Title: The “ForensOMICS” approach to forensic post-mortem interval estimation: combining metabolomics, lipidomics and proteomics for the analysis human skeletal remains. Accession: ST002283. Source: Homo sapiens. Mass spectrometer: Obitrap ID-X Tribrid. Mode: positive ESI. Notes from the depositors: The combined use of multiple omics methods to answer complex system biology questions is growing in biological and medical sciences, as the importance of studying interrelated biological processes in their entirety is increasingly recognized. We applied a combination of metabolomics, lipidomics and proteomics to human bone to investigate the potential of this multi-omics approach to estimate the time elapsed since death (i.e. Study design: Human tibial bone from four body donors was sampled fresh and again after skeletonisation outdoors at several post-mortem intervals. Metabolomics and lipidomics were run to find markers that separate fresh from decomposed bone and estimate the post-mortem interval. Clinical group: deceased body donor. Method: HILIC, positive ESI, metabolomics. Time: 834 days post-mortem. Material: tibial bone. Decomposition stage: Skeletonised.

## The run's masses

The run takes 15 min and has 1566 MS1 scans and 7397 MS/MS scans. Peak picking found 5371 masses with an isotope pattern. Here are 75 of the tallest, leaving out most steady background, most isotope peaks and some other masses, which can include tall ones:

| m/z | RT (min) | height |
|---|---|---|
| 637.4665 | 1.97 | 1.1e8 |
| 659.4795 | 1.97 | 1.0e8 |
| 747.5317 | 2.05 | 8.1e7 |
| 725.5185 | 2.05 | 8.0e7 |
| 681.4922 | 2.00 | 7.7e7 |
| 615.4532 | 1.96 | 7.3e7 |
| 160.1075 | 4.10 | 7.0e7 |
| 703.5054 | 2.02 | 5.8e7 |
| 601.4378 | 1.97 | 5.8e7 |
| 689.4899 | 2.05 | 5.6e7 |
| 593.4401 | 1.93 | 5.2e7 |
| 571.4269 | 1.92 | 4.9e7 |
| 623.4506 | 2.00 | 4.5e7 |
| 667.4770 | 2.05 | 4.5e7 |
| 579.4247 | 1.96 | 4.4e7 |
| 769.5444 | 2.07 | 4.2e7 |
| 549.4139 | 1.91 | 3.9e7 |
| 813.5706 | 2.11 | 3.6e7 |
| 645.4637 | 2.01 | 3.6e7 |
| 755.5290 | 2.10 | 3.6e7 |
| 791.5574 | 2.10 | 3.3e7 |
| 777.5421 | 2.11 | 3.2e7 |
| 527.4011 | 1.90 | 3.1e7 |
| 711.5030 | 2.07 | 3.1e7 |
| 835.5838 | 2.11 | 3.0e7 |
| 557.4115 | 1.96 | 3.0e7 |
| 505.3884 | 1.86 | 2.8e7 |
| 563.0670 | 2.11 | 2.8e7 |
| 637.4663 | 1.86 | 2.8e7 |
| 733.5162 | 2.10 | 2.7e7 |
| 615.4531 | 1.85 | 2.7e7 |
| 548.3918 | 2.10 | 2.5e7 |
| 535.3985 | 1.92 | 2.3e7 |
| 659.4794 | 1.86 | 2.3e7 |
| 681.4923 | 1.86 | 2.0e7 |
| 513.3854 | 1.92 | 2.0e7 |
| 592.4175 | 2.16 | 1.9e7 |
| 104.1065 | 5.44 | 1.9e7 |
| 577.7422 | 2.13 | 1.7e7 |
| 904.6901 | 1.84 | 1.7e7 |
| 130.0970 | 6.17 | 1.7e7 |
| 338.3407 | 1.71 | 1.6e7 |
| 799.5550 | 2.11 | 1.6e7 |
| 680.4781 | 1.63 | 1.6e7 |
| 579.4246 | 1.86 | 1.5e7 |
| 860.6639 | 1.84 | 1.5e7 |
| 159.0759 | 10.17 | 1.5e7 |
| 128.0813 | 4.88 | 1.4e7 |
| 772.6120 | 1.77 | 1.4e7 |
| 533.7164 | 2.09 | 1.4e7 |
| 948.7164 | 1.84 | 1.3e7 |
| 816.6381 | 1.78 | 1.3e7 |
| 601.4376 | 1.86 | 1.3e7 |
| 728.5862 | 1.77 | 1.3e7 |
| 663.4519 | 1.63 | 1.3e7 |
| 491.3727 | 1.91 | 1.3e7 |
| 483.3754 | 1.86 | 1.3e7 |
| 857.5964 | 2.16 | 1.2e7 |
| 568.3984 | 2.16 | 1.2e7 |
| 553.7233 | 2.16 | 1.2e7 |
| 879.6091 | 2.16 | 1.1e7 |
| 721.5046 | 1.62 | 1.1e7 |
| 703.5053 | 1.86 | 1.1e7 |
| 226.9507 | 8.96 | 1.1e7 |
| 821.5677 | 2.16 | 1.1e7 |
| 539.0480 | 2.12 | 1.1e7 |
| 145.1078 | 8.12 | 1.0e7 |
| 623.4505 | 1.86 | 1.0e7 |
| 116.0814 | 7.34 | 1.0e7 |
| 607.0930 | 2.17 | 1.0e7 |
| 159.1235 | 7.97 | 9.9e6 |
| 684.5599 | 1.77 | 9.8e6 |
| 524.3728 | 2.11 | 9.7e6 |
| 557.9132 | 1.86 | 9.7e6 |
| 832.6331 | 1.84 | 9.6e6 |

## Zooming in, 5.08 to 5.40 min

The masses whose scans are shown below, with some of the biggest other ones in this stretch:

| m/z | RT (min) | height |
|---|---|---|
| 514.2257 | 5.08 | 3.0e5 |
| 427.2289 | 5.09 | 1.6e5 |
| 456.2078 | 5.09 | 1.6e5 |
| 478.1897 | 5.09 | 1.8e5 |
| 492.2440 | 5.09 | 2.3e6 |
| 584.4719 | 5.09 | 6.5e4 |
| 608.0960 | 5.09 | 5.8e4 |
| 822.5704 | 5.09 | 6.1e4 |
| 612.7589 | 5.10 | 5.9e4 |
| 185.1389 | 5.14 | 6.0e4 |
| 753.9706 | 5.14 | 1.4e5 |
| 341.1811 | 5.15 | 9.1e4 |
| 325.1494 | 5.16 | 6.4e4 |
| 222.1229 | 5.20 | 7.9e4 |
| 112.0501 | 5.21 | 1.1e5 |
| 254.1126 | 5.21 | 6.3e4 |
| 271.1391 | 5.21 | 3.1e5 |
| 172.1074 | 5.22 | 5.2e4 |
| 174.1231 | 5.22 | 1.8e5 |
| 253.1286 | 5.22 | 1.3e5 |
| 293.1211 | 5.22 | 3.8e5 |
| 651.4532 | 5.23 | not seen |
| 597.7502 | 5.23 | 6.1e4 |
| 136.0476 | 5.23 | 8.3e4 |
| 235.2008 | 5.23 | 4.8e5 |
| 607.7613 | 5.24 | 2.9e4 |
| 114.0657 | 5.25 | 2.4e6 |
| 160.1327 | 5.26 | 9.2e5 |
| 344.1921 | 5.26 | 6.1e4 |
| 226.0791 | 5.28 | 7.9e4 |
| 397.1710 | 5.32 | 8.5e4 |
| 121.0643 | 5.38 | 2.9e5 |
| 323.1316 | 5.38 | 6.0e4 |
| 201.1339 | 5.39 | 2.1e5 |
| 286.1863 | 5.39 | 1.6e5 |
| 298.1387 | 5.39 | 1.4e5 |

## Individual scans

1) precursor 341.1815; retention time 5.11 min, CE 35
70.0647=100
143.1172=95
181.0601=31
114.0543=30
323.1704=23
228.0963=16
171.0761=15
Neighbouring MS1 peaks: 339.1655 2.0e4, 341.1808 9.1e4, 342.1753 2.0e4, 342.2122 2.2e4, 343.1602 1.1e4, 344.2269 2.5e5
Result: Precursor loses H2O to 323.1704. Best ion formula, uncertain: C15H25N4O5+.

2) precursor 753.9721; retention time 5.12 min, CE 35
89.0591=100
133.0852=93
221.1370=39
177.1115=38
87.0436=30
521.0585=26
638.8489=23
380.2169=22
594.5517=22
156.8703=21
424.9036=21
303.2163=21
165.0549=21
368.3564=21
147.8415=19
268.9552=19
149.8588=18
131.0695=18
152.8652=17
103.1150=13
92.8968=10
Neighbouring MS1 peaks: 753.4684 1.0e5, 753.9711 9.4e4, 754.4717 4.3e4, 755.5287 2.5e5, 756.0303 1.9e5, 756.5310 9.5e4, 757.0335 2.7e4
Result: No confident match or formula. The spectrum may be mixed.

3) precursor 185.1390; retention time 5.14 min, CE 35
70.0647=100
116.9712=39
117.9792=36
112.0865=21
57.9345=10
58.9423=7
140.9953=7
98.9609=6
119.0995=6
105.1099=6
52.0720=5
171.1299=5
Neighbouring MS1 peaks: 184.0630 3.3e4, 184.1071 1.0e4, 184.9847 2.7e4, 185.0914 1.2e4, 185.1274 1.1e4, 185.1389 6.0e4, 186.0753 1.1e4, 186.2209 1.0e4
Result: Best ion formula, uncertain: C8H17N4O+. The call may need more than this one scan.

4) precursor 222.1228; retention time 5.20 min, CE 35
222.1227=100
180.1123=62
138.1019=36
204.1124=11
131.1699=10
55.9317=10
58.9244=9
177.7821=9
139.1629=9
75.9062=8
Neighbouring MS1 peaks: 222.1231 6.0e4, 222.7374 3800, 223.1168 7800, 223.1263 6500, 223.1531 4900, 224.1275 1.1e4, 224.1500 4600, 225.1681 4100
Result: Precursor loses H2O to 204.1124, C2H2O to 180.1123. Best ion formula, uncertain: C11H16N3O2+.
Chance of each structure for C11H15N3O2 [M+H]+:
N-(5-morpholin-4-yl-2-pyridinyl)acetamide, CC(=O)Nc1ccc(N2CCOCC2)cn1: 0.26
N-(5-acetamido-2,6-dimethyl-3-pyridinyl)acetamide, CC(=O)Nc1cc(NC(C)=O)c(C)nc1C: 0.15
none of these: 0.59

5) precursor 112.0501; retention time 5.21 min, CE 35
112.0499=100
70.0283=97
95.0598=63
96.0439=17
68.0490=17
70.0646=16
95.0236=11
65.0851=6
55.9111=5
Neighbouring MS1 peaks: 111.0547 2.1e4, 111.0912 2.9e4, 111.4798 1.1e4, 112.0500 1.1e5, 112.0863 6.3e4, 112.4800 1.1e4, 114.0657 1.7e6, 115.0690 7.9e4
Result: Precursor loses NH3 to 95.0236. Ion C4H6N3O+, likely [M+H]+ of C4H5N3O; structure open.

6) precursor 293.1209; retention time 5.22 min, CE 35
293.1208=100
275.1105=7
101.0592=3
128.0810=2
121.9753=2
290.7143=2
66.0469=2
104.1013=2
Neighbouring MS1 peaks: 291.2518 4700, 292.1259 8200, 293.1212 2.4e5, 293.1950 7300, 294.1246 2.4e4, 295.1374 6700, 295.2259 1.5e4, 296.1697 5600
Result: Precursor loses H2O to 275.1105. Best ion formula, uncertain: C11H18N4NaO4+. This scan alone may not settle the call.

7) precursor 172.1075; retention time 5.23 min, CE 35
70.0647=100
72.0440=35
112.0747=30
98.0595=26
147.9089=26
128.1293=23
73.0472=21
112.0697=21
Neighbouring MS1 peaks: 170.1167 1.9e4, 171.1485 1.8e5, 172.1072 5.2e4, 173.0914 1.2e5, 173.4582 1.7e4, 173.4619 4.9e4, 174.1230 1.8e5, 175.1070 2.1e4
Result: Ion C7H14N3O2+, likely [M+H]+ of C7H13N3O2; structure open.
Chance of each structure for C7H13N3O2 [M+H]+:
8-amino-[1,4]diazonane-2,5-dione, NC1CCCNC(=O)CNC1=O: 0.11
none of these: 0.89

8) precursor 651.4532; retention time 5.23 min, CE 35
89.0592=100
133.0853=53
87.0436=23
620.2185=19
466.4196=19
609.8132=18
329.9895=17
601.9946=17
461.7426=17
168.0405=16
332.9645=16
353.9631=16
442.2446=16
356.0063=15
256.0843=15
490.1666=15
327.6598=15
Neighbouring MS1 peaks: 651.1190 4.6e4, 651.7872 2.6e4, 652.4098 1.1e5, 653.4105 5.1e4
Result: No annotation.

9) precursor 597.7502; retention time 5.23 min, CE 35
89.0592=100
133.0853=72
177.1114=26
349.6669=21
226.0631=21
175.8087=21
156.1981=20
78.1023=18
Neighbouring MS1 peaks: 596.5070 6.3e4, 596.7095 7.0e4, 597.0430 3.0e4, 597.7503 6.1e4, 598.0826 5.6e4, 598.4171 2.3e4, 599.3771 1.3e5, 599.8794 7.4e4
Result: Not annotated.

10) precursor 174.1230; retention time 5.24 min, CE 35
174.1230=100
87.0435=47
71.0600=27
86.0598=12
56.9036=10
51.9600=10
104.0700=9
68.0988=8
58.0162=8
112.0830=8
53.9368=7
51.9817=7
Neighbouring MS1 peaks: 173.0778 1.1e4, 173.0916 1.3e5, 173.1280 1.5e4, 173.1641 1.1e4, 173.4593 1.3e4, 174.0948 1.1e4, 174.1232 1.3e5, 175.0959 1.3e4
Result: Ion C7H16N3O2+, likely [M+H]+ of C7H15N3O2; structure open.
Chance of each structure for C7H15N3O2 [M+H]+:
4-[[amino(dimethylamino)methylidene]amino]butanoic acid, CN(C)C(N)=NCCCC(=O)O: 0.13
none of these: 0.87

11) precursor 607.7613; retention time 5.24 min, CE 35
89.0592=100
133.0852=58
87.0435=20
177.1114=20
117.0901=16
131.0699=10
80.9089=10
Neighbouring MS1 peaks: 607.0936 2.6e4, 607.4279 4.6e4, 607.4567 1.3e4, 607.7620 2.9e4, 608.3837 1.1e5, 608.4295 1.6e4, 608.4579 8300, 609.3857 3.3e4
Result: Unassigned. The spectrum may be mixed.

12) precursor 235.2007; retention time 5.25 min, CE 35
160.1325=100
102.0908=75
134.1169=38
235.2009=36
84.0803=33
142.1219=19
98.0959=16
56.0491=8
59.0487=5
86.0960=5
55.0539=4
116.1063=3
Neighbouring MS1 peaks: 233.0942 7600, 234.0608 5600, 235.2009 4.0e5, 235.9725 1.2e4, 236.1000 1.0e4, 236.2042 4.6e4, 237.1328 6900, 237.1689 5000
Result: Tentatively 1-[2-[bis(2-hydroxypropyl)amino]ethylamino]propan-2-ol, CC(O)CNCCN(CC(C)O)CC(C)O (C11H26N2O3, [M+H]+).
Chance of each structure for C11H26N2O3 [M+H]+:
1-[2-[bis(2-hydroxypropyl)amino]ethylamino]propan-2-ol, CC(O)CNCCN(CC(C)O)CC(C)O: 0.60
none of these: 0.40

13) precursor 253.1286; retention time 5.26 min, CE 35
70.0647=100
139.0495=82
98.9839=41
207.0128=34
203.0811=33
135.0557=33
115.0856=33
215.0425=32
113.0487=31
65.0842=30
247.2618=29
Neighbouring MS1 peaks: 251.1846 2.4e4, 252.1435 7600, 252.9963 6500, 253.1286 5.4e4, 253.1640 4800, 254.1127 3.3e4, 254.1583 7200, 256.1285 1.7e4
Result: Best ion formula, uncertain: C11H17N4O3+.

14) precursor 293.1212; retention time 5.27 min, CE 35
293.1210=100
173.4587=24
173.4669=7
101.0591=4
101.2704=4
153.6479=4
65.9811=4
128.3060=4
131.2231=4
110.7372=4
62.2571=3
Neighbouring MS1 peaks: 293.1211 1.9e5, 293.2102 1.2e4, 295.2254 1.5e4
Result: Best ion formula, uncertain: C11H18N4NaO4+. This scan alone may not settle the call.

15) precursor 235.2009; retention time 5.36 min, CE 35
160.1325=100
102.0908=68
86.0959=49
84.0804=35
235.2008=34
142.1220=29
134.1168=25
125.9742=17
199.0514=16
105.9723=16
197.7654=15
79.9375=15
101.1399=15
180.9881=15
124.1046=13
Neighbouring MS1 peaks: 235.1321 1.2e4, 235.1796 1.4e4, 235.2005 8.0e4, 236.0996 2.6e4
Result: Tentatively 1-[2-[bis(2-hydroxypropyl)amino]ethylamino]propan-2-ol, CC(O)CNCCN(CC(C)O)CC(C)O (C11H26N2O3, [M+H]+).
Chance of each structure for C11H26N2O3 [M+H]+:
1-[2-[bis(2-hydroxypropyl)amino]ethylamino]propan-2-ol, CC(O)CNCCN(CC(C)O)CC(C)O: 0.57
none of these: 0.43

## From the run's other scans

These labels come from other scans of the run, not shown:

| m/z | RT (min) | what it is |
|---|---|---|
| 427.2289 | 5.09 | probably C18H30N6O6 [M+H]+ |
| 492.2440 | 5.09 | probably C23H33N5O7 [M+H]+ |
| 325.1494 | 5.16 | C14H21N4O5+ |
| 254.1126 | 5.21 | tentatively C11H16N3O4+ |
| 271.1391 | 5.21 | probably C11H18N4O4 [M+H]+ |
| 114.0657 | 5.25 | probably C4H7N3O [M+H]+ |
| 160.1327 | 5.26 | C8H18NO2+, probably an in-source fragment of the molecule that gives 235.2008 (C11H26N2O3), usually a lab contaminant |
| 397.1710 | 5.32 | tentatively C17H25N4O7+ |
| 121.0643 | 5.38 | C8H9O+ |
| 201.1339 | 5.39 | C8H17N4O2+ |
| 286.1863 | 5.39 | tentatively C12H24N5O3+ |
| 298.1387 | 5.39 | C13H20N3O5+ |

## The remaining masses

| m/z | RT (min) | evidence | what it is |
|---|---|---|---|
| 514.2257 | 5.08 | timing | probably [M+Na]+ of the molecule that gives 492.2440 (C23H33N5O7) |
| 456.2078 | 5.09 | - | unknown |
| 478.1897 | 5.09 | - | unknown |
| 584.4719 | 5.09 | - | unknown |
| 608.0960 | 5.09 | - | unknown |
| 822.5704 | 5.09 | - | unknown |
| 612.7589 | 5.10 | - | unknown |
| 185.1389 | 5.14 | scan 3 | tentatively C8H17N4O+ |
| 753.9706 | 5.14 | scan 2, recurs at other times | unknown (perhaps background, or a peak's tail) |
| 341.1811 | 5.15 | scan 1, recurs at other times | tentatively C15H25N4O5+ (perhaps background, or a peak's tail) |
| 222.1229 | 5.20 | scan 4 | tentatively C11H16N3O2+ |
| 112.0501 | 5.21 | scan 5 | probably C4H5N3O [M+H]+ |
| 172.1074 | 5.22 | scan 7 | probably C7H13N3O2 [M+H]+ |
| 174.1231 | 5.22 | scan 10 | probably C7H15N3O2 [M+H]+ |
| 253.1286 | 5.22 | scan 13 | tentatively C11H17N4O3+ |
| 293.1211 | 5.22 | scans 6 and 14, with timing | probably [M+Na]+ of the molecule that gives 271.1391 (C11H18N4O4) |
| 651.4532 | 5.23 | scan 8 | unknown |
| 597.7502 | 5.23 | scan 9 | unknown |
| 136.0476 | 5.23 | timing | probably [M+Na]+ of the molecule that gives 114.0657 (C4H7N3O) |
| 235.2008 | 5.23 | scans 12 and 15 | tentatively 1-[2-[bis(2-hydroxypropyl)amino]ethylamino]propan-2-ol, C11H26N2O3 [M+H]+, usually a lab contaminant |
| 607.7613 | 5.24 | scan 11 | unknown |
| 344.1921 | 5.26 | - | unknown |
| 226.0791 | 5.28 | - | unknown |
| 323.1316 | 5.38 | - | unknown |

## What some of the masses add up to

- At 5.09 min, 2 masses probably come from one molecule, C23H33N5O7: 492.2440 [M+H]+ and 514.2257 [M+Na]+.
- At 5.21 min, 2 masses probably come from one molecule, C11H18N4O4: 271.1391 [M+H]+ and 293.1211 [M+Na]+.
- At 5.23 min, 2 masses probably come from one molecule, tentatively 1-[2-[bis(2-hydroxypropyl)amino]ethylamino]propan-2-ol (C11H26N2O3), usually a lab contaminant: 235.2008 [M+H]+ and 160.1327 fragment.
- At 5.25 min, 2 masses probably come from one molecule, C4H7N3O: 114.0657 [M+H]+ and 136.0476 [M+Na]+.